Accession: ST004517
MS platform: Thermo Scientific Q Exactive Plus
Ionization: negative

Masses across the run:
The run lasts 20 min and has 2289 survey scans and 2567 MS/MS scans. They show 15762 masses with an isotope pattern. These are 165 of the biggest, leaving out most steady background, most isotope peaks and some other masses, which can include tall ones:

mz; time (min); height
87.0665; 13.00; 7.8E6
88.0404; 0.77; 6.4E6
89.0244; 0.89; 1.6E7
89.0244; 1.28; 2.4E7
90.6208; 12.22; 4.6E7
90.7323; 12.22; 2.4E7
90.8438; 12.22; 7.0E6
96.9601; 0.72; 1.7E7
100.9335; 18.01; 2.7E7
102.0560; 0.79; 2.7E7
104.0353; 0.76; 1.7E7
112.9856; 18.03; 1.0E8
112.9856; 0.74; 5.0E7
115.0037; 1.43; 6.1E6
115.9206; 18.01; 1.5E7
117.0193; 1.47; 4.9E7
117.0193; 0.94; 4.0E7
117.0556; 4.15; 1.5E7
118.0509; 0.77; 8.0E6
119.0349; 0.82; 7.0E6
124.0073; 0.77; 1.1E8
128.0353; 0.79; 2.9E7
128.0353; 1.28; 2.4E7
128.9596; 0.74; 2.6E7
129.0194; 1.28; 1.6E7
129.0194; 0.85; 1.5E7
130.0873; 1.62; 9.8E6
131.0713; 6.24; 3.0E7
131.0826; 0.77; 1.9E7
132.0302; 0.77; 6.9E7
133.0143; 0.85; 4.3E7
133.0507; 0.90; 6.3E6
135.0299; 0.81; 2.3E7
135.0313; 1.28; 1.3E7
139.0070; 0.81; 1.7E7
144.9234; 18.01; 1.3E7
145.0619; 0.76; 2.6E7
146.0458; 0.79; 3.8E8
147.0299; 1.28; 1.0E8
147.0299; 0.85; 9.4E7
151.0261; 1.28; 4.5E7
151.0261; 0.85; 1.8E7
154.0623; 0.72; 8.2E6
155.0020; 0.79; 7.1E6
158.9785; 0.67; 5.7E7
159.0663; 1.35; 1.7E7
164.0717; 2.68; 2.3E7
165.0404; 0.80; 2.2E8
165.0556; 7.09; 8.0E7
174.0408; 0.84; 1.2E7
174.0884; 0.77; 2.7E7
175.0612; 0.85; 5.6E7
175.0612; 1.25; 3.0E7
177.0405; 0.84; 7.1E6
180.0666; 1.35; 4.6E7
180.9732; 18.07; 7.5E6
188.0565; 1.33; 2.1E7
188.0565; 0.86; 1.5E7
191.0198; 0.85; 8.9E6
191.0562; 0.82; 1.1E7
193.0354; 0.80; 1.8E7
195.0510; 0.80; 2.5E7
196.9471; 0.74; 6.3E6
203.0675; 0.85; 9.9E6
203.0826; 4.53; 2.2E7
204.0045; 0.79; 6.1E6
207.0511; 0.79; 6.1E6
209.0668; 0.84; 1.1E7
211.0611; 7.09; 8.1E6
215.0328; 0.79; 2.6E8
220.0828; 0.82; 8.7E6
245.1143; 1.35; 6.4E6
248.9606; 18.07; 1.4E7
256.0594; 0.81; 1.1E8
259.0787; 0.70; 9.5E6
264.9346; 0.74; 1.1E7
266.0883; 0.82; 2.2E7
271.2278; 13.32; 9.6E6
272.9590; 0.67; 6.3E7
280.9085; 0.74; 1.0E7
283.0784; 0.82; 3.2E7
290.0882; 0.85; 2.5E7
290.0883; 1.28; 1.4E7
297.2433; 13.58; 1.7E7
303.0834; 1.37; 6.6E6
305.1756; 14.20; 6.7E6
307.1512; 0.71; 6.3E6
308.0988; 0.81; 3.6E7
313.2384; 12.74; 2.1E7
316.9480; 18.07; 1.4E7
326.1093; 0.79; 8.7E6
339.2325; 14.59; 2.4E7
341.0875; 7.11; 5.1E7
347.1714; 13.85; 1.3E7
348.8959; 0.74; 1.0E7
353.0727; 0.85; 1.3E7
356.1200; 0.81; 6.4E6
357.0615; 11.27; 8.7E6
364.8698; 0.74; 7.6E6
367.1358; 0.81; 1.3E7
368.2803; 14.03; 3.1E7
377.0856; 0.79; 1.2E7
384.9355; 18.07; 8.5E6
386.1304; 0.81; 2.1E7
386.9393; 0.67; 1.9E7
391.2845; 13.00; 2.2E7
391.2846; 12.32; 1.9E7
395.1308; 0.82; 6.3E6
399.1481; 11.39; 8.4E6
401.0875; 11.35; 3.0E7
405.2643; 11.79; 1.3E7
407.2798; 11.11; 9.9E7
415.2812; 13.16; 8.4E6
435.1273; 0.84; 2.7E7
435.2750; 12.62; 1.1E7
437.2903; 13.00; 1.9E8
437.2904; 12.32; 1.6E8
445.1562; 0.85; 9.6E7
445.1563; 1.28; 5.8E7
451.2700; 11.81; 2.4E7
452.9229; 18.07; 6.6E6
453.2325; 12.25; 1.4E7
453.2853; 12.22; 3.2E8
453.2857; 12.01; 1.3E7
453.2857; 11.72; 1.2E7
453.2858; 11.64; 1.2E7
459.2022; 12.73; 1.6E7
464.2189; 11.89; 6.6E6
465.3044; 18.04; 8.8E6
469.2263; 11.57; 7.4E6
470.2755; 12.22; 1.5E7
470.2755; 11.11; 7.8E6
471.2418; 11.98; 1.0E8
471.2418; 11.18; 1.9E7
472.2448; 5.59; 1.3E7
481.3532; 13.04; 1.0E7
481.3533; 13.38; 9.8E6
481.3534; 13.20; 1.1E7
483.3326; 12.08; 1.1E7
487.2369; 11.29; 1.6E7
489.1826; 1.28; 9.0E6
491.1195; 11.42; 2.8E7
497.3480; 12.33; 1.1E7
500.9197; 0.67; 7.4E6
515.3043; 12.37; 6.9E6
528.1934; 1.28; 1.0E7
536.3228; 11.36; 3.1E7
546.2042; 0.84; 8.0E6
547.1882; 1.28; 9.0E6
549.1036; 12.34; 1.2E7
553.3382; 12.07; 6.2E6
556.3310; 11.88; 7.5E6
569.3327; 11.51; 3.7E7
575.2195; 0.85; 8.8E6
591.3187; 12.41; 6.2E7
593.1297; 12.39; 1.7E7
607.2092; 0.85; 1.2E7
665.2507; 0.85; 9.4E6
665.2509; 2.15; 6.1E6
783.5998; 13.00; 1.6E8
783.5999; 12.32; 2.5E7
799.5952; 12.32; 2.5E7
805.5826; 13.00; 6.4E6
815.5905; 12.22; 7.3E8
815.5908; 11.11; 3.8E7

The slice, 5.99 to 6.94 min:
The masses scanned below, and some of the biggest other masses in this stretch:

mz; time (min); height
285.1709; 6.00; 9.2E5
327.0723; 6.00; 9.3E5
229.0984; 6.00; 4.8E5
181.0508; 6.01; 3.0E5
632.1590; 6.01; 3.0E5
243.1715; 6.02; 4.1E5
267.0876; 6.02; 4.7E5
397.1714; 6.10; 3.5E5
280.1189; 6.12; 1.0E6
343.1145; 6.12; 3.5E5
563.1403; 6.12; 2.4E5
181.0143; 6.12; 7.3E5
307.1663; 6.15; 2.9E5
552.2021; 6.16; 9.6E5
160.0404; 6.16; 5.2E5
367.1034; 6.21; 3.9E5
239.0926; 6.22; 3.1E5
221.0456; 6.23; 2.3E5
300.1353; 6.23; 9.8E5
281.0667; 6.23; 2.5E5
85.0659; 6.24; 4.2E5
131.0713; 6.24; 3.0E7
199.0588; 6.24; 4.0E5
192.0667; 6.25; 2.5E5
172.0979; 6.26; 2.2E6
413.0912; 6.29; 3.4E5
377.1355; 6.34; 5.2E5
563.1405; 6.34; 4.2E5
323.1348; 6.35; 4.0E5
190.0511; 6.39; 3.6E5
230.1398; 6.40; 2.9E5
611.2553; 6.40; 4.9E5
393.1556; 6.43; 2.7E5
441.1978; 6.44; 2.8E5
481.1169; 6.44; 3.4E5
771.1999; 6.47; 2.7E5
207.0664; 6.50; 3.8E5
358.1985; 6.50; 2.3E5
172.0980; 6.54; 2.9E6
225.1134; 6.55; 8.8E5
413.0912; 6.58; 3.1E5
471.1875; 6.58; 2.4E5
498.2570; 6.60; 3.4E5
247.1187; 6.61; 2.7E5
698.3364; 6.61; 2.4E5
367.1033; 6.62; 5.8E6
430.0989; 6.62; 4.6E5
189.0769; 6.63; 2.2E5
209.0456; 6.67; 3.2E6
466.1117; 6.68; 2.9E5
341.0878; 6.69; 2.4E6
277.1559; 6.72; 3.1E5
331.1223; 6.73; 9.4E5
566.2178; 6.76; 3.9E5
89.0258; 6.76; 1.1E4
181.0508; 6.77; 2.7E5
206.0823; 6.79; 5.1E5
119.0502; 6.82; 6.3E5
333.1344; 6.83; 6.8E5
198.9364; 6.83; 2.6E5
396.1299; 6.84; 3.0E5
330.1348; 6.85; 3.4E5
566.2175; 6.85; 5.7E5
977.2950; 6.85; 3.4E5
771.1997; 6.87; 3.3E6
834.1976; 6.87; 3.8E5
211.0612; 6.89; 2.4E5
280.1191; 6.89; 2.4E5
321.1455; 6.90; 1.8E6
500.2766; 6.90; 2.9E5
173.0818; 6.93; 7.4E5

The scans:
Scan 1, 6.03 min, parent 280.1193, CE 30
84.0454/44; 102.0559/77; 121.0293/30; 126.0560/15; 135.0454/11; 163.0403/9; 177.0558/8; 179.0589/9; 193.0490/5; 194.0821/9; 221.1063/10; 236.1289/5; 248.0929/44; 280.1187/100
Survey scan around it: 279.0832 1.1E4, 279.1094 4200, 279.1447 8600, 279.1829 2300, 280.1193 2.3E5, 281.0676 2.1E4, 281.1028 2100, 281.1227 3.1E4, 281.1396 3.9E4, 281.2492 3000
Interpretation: Tentatively COc1cc(CCC(=O)NCCCC(=O)O)ccc1O or a related isomer (C14H19NO5, [M-H]-). (p = 0.50).
Peaks:
- 84.0454: C4H6NO-
- 102.0559: C4H8NO2-
- 121.0293: C7H5O2-
- 126.0560: C6H8NO2-
- 135.0454: C8H7O2-
- 163.0403: C9H7O3-
- 177.0558: C10H9O3-
- 179.0589: C9H9NO3-•
- 194.0821: C10H12NO3- (C4H6O2 lost)
- 221.1063: C12H15NO3-•
- 236.1289: C13H18NO3- (CO2 lost)
- 248.0929: C13H14NO4- (CH4O lost)
- 280.1187: C14H18NO5- precursor
Chance of each structure for C14H19NO5 [M-H]-:
- 0.13 COc1cc(CCC(=O)NCCCC(=O)O)ccc1O
- 0.03 COc1ccc(CCC(=O)NCCCC(=O)O)cc1O (in silico)
- 0.84 none of these

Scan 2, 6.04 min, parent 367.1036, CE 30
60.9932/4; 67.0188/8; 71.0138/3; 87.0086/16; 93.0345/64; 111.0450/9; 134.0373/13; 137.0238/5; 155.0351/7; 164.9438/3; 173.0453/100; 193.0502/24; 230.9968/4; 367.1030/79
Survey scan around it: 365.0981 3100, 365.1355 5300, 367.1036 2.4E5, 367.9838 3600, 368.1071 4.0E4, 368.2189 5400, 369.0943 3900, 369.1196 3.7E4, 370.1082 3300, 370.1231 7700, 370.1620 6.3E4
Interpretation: Ion formula C17H19O9-; adduct and structure open. (p = 1.00). Class: Organooxygen compounds.
Peaks:
- 60.9932: CHO3-
- 67.0188: C4H3O-
- 87.0086: C3H3O3-
- 93.0345: C6H5O-
- 111.0450: C6H7O2-
- 134.0373: C8H6O2-•
- 137.0238: C7H5O3-
- 155.0351: C7H7O4-
- 173.0453: C7H9O5-
- 193.0502: C10H9O4-
- 367.1030: C17H19O9- precursor

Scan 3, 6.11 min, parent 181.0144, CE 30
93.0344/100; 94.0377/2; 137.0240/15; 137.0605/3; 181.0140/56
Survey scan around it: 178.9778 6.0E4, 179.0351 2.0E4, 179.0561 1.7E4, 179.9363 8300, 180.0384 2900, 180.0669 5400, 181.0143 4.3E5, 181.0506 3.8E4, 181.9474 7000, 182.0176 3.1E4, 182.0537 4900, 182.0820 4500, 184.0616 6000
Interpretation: C8H5O5-; most likely C8H6O5 as [M-H]-. No structure assigned. (p = 1.00).
Peaks:
- 93.0344: C6H5O- (C2O4 lost)
- 137.0240: C7H5O3- (CO2 lost)
- 181.0140: C8H5O5- precursor
Chance of each structure for C8H6O5 [M-H]-:
- 0.15 2-hydroxyisophthalic acid, O=C(O)c1cccc(C(=O)O)c1O
- 0.15 4-Hydroxyisophthalic acid, O=C(O)c1ccc(O)c(C(=O)O)c1
- 0.15 5-Hydroxyisophthalic acid, O=C(O)c1cc(O)cc(C(=O)O)c1
- 0.13 3-Hydroxyphthalic acid, O=C(O)c1cccc(O)c1C(=O)O
- 0.07 4-hydroxyphthalic acid, O=C(O)c1ccc(O)cc1C(=O)O
- 0.35 none of these

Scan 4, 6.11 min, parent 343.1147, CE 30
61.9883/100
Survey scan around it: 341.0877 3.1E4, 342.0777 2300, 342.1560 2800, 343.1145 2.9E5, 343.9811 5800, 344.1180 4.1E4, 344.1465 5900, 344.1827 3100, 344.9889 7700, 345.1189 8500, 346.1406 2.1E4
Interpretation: Comes out with scan 1, and the two masses fit one molecule, C14H19NO5, as [M-H]- there and [M+NO3]- here. The ion is then C14H19N2O8-.

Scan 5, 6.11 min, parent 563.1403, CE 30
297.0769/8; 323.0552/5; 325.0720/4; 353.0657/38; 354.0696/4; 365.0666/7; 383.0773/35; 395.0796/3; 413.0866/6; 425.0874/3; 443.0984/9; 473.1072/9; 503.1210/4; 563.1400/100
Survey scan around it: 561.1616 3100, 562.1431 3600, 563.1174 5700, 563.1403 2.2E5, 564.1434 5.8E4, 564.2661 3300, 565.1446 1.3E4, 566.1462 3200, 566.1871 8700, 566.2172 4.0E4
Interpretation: Ion formula C26H27O14-; adduct and structure open. (p = 1.00).
Peaks:
- 297.0769: C17H13O5-
- 323.0552: C18H11O6-
- 325.0720: C18H13O6-
- 353.0657: C19H13O7-
- 365.0666: C20H13O7-
- 383.0773: C20H15O8-
- 413.0866: C21H17O9-
- 425.0874: C22H17O9-
- 443.0984: C22H19O10-
- 473.1072: C23H21O11- (C3H6O3 lost)
- 563.1400: C26H27O14- precursor

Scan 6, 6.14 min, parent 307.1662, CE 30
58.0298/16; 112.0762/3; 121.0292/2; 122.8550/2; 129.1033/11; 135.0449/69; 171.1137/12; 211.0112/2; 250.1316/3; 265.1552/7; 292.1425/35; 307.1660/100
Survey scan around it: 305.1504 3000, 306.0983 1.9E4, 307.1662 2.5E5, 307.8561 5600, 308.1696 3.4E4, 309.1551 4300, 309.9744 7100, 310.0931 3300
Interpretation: Ion formula probably C16H23N2O4-. (p = 0.84).
Peaks:
- 58.0298: C2H4NO-
- 112.0762: C6H10NO-
- 129.1033: C6H13N2O-
- 135.0449: C8H7O2-
- 171.1137: C8H15N2O2-
- 265.1552: C14H21N2O3- (C2H2O lost)
- 292.1425: C15H20N2O4-•
- 307.1660: C16H23N2O4- precursor
Chance of each structure for C16H24N2O4 [M-H]-:
- 0.10 2,5-bis(morpholin-4-ylmethyl)benzene-1,4-diol, Oc1cc(CN2CCOCC2)c(O)cc1CN1CCOCC1
- 0.06 COc1cc(CCC(=O)NCCCCNC(C)=O)ccc1O (in silico)
- 0.84 none of these

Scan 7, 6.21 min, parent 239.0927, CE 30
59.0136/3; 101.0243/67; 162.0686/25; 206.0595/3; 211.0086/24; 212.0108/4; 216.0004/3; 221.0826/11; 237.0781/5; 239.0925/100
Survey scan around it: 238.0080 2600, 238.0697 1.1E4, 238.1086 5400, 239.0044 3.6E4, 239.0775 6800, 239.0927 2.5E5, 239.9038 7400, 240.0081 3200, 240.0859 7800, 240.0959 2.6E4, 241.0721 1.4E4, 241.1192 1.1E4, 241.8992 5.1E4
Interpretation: C12H15O5-; most likely C12H16O5 as [M-H]-. No structure assigned. (p = 0.95).
Peaks:
- 59.0136: C2H3O2-
- 101.0243: C4H5O3-
- 162.0686: C10H10O2-•
- 221.0826: C12H13O4- (H2O lost)
- 239.0925: C12H15O5- precursor
Chance of each structure for C12H16O5 [M-H]-:
- 0.28 4-hydroxy-5-(4-hydroxy-3-methoxyphenyl)pentanoic acid, COc1cc(CC(O)CCC(=O)O)ccc1O
- 0.72 none of these

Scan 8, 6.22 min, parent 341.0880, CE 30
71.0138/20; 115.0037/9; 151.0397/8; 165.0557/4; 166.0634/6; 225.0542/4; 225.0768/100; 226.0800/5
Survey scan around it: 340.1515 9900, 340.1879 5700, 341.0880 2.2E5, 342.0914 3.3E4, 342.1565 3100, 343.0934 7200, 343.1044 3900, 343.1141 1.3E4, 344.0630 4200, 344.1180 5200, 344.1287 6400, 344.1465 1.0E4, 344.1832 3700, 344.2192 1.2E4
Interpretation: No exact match. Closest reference: Sinapoyl malate, COc1cc(C=CC(=O)OC(CC(=O)O)C(=O)O)cc(OC)c1O ([M-H]- 339.0722), shifted by +2.0157 (+H2). (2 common, 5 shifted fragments) That gives C15H18O9 ([M-H]-). The link is tentative.
Peaks:
- 71.0138: C3H3O2-
- 115.0037: C4H3O4-
- 151.0397: C8H7O3-
- 165.0557: C9H9O3-
- 225.0768: C11H13O5-

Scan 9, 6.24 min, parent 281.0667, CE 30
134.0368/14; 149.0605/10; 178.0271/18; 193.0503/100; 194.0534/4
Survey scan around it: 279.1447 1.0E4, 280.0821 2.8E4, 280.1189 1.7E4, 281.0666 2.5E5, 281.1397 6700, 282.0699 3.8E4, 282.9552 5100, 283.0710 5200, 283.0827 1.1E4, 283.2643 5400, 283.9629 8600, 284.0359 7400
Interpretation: C13H13O7-; most likely C13H14O7 as [M-H]-. No structure assigned. (p = 0.99).
Peaks:
- 134.0368: C8H6O2-•
- 149.0605: C9H9O2-
- 178.0271: C9H6O4-•
- 193.0503: C10H9O4- (C3H4O3 lost)

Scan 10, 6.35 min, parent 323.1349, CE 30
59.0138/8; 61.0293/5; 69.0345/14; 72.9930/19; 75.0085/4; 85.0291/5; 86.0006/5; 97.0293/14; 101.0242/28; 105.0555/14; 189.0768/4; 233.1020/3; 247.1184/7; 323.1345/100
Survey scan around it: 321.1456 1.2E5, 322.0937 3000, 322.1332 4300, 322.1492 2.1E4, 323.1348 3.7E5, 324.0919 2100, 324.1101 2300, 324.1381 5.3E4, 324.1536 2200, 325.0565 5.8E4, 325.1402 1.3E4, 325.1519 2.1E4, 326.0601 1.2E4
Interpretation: Ion formula C13H23O9-; adduct and structure open. (p = 0.99).
Peaks:
- 59.0138: C2H3O2-
- 61.0293: C2H5O2-
- 69.0345: C4H5O-
- 72.9930: C2HO3-
- 75.0085: C2H3O3-
- 85.0291: C4H5O2-
- 97.0293: C5H5O2-
- 101.0242: C4H5O3-
- 105.0555: C4H9O3-
- 189.0768: C8H13O5-
- 233.1020: C10H17O6- (C3H6O3 lost)
- 247.1184: C11H19O6- (C2H4O3 lost)
- 323.1345: C13H23O9- precursor

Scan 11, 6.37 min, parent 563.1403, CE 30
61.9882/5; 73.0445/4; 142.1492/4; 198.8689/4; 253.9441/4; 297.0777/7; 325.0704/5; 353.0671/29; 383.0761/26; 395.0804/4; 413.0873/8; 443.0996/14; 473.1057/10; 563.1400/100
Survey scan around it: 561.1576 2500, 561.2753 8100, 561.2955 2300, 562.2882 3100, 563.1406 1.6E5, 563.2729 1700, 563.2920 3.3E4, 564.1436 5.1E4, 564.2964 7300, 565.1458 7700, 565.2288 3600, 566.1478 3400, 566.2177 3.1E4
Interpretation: Level 2: Isoschaftoside | C26H28O14 | [M-H]- | C1(O)C(CO)OC(c2c(O)c(C3OCC(O)C(O)C3O)c(O)c3c(=O)cc(-c4ccc(O)cc4)oc23)C(O)C1O Could also be Schaftoside (O=c1cc(-c2ccc(O)cc2)oc2c(C3OCC(O)C(O)C3O)c(O)c(C3OC(CO)C(O)C(O)C3O)c(O)c12).
Peaks:
- 325.0704: C18H13O6-
- 353.0671: C19H13O7-
- 383.0761: C20H15O8-
- 413.0873: C21H17O9-
- 563.1400: C26H27O14- precursor

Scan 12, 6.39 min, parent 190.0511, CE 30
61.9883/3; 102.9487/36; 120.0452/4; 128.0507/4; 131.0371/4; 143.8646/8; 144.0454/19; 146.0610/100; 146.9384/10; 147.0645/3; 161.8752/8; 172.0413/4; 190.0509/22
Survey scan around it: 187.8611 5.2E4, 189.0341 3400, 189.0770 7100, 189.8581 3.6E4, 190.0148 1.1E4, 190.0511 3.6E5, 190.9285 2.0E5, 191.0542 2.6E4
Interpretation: Ion formula C10H8NO3-; adduct and structure open. (p = 1.00).
Peaks:
- 120.0452: C7H6NO- (C3H2O2 lost)
- 144.0454: C9H6NO- (CH2O2 lost)
- 146.0610: C9H8NO- (CO2 lost)
- 190.0509: C10H8NO3- precursor

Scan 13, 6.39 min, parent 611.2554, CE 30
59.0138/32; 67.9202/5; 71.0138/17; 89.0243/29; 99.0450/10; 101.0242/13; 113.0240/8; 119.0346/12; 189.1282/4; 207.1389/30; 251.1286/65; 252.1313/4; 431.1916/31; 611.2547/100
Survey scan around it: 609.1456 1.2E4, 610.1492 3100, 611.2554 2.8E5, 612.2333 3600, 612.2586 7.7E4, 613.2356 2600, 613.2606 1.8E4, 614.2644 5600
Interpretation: C26H43O16-; most likely C26H44O16 as [M-H]-. No structure assigned. (p = 0.92).
Peaks:
- 59.0138: C2H3O2-
- 71.0138: C3H3O2-
- 89.0243: C3H5O3-
- 99.0450: C5H7O2-
- 101.0242: C4H5O3-
- 113.0240: C5H5O3-
- 119.0346: C4H7O4-
- 189.1282: C13H17O-
- 207.1389: C13H19O2-
- 251.1286: C14H19O4-
- 431.1916: C20H31O10-
- 611.2547: C26H43O16- precursor

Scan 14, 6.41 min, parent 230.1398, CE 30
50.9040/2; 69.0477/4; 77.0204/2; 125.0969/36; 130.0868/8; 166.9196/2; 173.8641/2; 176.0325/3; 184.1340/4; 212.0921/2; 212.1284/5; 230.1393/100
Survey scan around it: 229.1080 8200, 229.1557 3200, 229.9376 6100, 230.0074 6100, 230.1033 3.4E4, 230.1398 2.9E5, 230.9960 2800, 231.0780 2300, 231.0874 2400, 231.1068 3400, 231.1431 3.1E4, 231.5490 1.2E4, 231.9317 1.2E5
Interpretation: Ion formula C11H20NO4-; adduct and structure open. (p = 1.00).
Peaks:
- 125.0969: C8H13O-
- 130.0868: C6H12NO2-
- 184.1340: C10H18NO2- (CH2O2 lost)
- 212.1284: C11H18NO3- (H2O lost)
- 230.1393: C11H20NO4- precursor

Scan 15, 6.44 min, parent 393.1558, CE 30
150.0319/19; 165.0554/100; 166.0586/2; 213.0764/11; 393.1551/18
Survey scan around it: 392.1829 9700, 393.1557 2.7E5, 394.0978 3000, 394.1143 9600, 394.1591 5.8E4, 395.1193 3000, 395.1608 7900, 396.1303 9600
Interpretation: Ion formula probably C20H25O8-. (p = 0.90).
Peaks:
- 150.0319: C8H6O3-•
- 165.0554: C9H9O3-
- 213.0764: C10H13O5-
- 393.1551: C20H25O8- precursor

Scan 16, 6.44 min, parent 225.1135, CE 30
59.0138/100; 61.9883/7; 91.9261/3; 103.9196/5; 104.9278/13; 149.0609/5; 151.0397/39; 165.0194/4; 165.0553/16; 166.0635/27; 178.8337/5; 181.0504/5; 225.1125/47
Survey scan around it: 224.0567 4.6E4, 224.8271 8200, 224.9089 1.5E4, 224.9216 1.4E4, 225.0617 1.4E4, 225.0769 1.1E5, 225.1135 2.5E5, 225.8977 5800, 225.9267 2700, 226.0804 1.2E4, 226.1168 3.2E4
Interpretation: C12H17O4-; most likely C12H18O4 as [M-H]-. No structure assigned. (p = 0.97).
Peaks:
- 59.0138: C2H3O2-
- 149.0609: C9H9O2- (C3H8O2 lost)
- 151.0397: C8H7O3- (C4H10O lost)
- 165.0553: C9H9O3- (C3H8O lost)
- 166.0635: C9H10O3-•
- 181.0504: C9H9O4- (C3H8 lost)
- 225.1125: C12H17O4- precursor

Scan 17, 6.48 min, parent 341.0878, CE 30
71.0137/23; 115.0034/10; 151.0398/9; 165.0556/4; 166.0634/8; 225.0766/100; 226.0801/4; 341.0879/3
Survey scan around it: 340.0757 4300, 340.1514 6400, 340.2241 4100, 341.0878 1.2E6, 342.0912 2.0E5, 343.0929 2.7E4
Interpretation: Level 3: related to the [M-H]- ion of Sinapoyl malate, COc1cc(C=CC(=O)OC(CC(=O)O)C(=O)O)cc(OC)c1O, with +H2 (+2.0157 Da). (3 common, 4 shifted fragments) Ion C15H17O9-, neutral C15H18O9. Suggests two more hydrogens (a reduced form). Treat the relationship as a lead only.
Peaks:
- 71.0137: C3H3O2-
- 115.0034: C4H3O4-
- 151.0398: C8H7O3-
- 165.0556: C9H9O3-
- 225.0766: C11H13O5-
- 341.0879: C15H17O9- precursor

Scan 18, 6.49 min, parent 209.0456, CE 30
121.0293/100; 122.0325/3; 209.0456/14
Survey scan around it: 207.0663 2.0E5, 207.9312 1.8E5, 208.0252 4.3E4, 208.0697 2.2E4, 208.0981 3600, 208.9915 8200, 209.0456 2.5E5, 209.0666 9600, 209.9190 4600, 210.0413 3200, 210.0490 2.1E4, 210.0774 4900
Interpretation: Ion formula C10H9O5-; adduct and structure open. (p = 0.99).
Peaks:
- 121.0293: C7H5O2- (C3H4O3 lost)
- 209.0456: C10H9O5- precursor

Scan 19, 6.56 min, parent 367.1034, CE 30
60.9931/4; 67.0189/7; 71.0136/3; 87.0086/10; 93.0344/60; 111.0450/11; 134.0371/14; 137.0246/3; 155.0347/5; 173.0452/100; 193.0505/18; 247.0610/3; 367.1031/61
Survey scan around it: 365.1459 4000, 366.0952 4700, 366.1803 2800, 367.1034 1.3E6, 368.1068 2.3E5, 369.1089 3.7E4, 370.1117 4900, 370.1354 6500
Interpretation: Ion formula C17H19O9-; adduct and structure open. (p = 1.00). Class: Organooxygen compounds.
Peaks:
- 67.0189: C4H3O-
- 87.0086: C3H3O3-
- 93.0344: C6H5O-
- 111.0450: C6H7O2-
- 134.0371: C8H6O2-•
- 155.0347: C7H7O4-
- 173.0452: C7H9O5-
- 193.0505: C10H9O4-
- 367.1031: C17H19O9- precursor

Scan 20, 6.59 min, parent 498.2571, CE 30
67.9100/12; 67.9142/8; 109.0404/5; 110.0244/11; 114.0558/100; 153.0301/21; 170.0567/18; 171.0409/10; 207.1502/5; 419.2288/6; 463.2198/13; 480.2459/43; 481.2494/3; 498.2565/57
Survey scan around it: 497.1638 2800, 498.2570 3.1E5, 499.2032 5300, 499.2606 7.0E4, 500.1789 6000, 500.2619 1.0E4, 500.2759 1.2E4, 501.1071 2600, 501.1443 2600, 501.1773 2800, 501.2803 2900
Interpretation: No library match. No formula scored well. Mass differences fit H2O to 480.2459, H2O + NH3 to 463.2198.

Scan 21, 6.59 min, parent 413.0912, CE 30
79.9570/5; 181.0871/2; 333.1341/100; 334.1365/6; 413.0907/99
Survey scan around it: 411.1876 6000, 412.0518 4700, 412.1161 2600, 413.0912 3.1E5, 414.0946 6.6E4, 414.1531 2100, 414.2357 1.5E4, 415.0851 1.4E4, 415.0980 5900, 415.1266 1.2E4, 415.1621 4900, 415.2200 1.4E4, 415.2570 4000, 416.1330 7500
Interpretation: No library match. Candidate ion formulas, none certain: C18H21O9S-, score 0.64. If right, neutral C18H22O9S, [M-H]-. Mass differences fit SO3 to 333.1341.

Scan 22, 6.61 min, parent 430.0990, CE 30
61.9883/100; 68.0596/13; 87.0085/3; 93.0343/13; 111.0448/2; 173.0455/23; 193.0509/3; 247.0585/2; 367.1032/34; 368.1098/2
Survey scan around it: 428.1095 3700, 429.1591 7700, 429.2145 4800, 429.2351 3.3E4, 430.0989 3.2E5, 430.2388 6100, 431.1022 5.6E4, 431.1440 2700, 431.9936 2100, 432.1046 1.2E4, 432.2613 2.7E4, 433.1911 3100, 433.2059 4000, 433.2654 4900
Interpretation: Precursor ion composition C17H20NO12-; no structure assigned.
Peaks:
- 93.0343: C6H5O-
- 173.0455: C7H9O5-

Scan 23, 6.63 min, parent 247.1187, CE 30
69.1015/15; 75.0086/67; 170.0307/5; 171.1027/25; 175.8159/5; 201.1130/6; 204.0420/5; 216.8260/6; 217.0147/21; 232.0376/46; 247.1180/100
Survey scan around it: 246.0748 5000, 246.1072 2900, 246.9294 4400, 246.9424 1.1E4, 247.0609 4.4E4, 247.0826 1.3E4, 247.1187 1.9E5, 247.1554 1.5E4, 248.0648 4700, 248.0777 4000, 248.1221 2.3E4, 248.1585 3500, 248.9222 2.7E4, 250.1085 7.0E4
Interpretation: Ion formula C11H19O6-; adduct and structure open. (p = 0.99).
Peaks:
- 75.0086: C2H3O3-
- 171.1027: C9H15O3- (C2H4O3 lost)
- 201.1130: C10H17O4- (CH2O2 lost)
- 247.1180: C11H19O6- precursor

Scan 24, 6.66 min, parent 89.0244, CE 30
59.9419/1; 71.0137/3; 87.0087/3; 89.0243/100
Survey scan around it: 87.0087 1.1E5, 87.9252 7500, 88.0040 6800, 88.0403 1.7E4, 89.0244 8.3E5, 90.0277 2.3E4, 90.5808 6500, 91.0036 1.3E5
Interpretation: C3H5O3-; most likely C3H6O3 as [M-H]-. No structure assigned.

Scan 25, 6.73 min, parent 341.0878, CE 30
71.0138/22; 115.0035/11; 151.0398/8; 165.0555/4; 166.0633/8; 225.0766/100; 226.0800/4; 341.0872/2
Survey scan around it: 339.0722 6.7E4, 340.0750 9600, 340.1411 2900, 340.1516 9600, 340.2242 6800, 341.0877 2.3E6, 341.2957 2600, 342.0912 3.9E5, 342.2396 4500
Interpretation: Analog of Sinapoyl malate (COc1cc(C=CC(=O)OC(CC(=O)O)C(=O)O)cc(OC)c1O); mass difference +2.0157, +H2. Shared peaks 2, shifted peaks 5. Formula C15H18O9, [M-H]-. Likely change: two more hydrogens (a reduced form). The scaffold is a hypothesis.
Peaks:
- 71.0138: C3H3O2-
- 115.0035: C4H3O4-
- 151.0398: C8H7O3-
- 165.0555: C9H9O3-
- 225.0766: C11H13O5-
- 341.0872: C15H17O9- precursor

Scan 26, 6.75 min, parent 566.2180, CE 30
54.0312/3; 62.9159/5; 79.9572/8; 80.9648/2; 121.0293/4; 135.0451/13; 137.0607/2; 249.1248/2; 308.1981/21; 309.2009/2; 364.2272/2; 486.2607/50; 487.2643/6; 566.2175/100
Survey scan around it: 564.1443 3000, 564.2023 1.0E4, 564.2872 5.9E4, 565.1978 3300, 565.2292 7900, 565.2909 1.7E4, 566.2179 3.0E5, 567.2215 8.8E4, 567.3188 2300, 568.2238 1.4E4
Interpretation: C26H36N3O9S-; most likely C26H37N3O9S as [M-H]-. No structure assigned. (p = 0.98).
Peaks:
- 80.9648: HO3S-
- 121.0293: C7H5O2-
- 135.0451: C8H7O2-
- 308.1981: C16H26N3O3-
- 486.2607: C26H36N3O6- (SO3 lost)
- 566.2175: C26H36N3O9S- precursor

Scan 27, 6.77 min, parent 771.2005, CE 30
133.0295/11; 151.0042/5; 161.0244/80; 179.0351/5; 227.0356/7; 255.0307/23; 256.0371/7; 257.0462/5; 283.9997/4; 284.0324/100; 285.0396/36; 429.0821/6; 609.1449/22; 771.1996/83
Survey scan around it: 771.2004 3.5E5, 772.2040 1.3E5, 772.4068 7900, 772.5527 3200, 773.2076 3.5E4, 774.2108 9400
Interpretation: C33H39O21-; most likely C33H40O21 as [M-H]-. No structure assigned. (p = 0.92).
Peaks:
- 133.0295: C8H5O2-
- 161.0244: C9H5O3-
- 179.0351: C9H7O4-
- 227.0356: C13H7O4-
- 257.0462: C14H9O5-
- 284.0324: C15H8O6-•
- 285.0396: C15H9O6-
- 429.0821: C21H17O10-
- 609.1449: C27H29O16-
- 771.1996: C33H39O21- precursor
Chance of each structure for C33H40O21 [M-H]-:
- 0.16 Kaempferol 3-sophorotrioside, O=c1c(OC2OC(CO)C(O)C(O)C2OC2OC(CO)C(O)C(O)C2OC2OC(CO)C(O)C(O)C2O)c(-c2ccc(O)cc2)oc2cc(O)cc(O)c12
- 0.84 none of these

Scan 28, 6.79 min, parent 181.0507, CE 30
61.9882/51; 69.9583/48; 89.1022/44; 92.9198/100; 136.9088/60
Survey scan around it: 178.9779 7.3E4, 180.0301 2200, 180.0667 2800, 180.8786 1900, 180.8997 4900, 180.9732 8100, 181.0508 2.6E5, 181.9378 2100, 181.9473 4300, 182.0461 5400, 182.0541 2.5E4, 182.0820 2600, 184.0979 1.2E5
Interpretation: Ion formula C9H9O4-; adduct and structure open. Some main peaks are unassigned, so the spectrum may be mixed.

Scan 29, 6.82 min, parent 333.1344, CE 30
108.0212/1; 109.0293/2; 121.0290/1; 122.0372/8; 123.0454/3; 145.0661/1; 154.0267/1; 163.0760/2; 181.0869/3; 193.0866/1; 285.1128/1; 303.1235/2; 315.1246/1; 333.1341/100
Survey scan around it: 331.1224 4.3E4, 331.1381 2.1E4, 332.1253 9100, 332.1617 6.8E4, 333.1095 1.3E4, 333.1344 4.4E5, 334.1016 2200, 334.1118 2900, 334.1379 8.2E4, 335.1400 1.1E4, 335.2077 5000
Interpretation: Ion formula C18H21O6-; adduct and structure open. (p = 1.00).
Peaks:
- 109.0293: C6H5O2-
- 121.0290: C7H5O2-
- 122.0372: C7H6O2-•
- 123.0454: C7H7O2-
- 145.0661: C10H9O-
- 163.0760: C10H11O2-
- 181.0869: C10H13O3-
- 193.0866: C11H13O3-
- 285.1128: C17H17O4- (CH4O2 lost)
- 303.1235: C17H19O5- (CH2O lost)
- 333.1341: C18H21O6- precursor

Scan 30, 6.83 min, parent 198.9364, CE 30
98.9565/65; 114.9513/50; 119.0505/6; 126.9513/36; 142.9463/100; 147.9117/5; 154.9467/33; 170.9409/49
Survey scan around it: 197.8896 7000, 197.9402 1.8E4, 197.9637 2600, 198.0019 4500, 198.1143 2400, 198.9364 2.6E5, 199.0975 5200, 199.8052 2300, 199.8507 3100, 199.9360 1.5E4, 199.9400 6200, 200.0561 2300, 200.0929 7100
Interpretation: Reads as inorganic or metal-containing ion. (p = 0.80)

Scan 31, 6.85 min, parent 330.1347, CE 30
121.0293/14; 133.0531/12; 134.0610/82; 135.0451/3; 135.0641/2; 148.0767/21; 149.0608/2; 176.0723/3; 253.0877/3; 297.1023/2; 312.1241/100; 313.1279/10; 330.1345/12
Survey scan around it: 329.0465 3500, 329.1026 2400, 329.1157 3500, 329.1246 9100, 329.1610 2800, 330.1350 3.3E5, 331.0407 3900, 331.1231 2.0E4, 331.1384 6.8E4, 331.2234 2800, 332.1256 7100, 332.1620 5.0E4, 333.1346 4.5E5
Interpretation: C18H20NO5-; most likely C18H21NO5 as [M-H]-. No structure assigned. (p = 0.99).
Peaks:
- 121.0293: C7H5O2-
- 133.0531: C8H7NO-•
- 134.0610: C8H8NO-
- 148.0767: C9H10NO-
- 312.1241: C18H18NO4- (H2O lost)
- 330.1345: C18H20NO5- precursor
Chance of each structure for C18H21NO5 [M-H]-:
- 0.20 COc1cc(CCC(=O)NCC(O)c2ccc(O)cc2)ccc1O (in silico)
- 0.80 none of these

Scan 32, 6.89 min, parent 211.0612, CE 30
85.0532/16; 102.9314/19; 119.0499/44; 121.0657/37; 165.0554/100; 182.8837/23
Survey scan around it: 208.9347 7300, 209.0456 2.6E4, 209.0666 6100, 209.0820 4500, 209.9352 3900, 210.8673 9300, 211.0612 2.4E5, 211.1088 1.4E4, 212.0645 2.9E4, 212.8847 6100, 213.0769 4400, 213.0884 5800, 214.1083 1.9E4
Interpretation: Ion formula C10H11O5-; adduct and structure open. (p = 1.00).
Peaks:
- 119.0499: C8H7O- (C2H4O4 lost)
- 121.0657: C8H9O- (C2H2O4 lost)
- 165.0554: C9H9O3- (CH2O2 lost)

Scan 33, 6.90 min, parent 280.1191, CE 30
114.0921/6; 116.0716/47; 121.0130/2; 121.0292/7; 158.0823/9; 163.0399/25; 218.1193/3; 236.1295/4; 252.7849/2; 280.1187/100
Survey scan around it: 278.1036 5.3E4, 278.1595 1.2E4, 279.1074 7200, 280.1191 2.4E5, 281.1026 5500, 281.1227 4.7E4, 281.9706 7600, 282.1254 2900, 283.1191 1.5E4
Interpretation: Ion formula C14H18NO5-; adduct and structure open. (p = 1.00).
Peaks:
- 114.0921: C6H12NO-
- 116.0716: C5H10NO2-
- 121.0292: C7H5O2-
- 158.0823: C7H12NO3-
- 163.0399: C9H7O3-
- 218.1193: C13H16NO2- (CH2O3 lost)
- 236.1295: C13H18NO3- (CO2 lost)
- 280.1187: C14H18NO5- precursor

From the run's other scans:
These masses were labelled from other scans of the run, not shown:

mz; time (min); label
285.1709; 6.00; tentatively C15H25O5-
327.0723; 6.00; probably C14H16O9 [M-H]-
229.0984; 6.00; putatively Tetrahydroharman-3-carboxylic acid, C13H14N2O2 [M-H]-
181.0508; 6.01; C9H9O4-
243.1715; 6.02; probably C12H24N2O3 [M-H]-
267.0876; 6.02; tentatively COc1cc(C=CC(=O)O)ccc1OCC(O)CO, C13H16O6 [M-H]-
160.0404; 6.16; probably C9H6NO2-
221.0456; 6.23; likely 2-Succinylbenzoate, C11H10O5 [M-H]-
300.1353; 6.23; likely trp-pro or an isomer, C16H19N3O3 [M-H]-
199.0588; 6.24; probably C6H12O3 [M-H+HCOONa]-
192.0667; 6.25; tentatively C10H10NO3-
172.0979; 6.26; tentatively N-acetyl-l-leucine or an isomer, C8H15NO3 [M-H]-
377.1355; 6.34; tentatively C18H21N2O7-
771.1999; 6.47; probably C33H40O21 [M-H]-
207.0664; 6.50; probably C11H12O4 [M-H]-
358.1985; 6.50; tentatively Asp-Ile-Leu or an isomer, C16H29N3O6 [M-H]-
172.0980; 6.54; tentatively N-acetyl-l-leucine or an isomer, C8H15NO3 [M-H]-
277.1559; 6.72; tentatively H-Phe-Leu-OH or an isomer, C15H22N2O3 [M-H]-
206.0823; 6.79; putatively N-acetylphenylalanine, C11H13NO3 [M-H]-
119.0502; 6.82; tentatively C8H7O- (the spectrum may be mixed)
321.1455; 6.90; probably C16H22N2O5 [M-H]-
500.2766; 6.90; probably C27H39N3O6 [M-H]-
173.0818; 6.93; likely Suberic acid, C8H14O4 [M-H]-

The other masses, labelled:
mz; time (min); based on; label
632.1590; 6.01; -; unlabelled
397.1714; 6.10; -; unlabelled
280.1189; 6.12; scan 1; tentatively COc1cc(CCC(=O)NCCCC(=O)O)ccc1O or an isomer, C14H19NO5 [M-H]-
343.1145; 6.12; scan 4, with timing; probably [M+NO3]- of the molecule that gives 280.1189 (tentatively COc1cc(CCC(=O)NCCCC(=O)O)ccc1O or an isomer)
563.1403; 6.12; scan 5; C26H27O14-
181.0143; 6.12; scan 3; probably C8H6O5 [M-H]-
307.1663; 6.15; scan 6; tentatively C16H23N2O4-
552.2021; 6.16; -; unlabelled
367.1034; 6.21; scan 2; C17H19O9-
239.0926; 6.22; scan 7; probably C12H16O5 [M-H]-
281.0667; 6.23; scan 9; probably C13H14O7 [M-H]-
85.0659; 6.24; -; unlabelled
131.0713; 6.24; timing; probably [M-H]- of the molecule that gives 199.0588 (C6H12O3)
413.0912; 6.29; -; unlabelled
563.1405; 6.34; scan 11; putatively Isoschaftoside or an isomer, C26H28O14 [M-H]-
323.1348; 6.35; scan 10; C13H23O9-
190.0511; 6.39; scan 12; C10H8NO3-
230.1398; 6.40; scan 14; C11H20NO4-
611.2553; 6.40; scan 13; probably C26H44O16 [M-H]-
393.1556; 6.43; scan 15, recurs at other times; tentatively C20H25O8- (perhaps background, or a peak's tail)
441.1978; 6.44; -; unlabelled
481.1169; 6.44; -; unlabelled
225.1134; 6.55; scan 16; probably C12H18O4 [M-H]-
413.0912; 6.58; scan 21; unlabelled
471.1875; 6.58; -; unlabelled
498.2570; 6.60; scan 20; unlabelled
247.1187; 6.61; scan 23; C11H19O6-
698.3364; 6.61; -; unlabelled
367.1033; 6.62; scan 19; C17H19O9-
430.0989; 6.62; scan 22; C17H20NO12-
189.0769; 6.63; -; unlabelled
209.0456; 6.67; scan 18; C10H9O5-
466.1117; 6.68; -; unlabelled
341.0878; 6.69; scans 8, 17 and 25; probably C15H18O9 [M-H]-
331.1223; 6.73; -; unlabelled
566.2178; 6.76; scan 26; probably C26H37N3O9S [M-H]-
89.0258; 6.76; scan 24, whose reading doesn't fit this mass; unlabelled
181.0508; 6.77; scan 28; probably C9H9O4- (the spectrum may be mixed)
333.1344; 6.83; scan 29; C18H21O6-
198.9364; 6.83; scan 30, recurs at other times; probably an inorganic or metal-containing ion (perhaps background, or a peak's tail)
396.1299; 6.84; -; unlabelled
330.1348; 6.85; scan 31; probably C18H21NO5 [M-H]-
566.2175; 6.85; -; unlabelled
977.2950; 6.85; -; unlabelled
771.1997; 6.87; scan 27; probably C33H40O21 [M-H]-
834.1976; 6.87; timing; probably [M+NO3]- of the molecule that gives 771.1997 (C33H40O21)
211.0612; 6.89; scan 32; C10H11O5-
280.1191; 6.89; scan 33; C14H18NO5-

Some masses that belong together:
- At 6.12 min, 2 masses probably come from one molecule, tentatively COc1cc(CCC(=O)NCCCC(=O)O)ccc1O or an isomer (C14H19NO5): 280.1189 [M-H]- and 343.1145 [M+NO3]-.
- At 6.24 min, 2 masses probably come from one molecule, C6H12O3: 199.0588 [M-H+HCOONa]- and 131.0713 [M-H]-.
- At 6.87 min, 2 masses probably come from one molecule, C33H40O21: 771.1997 [M-H]- and 834.1976 [M+NO3]-.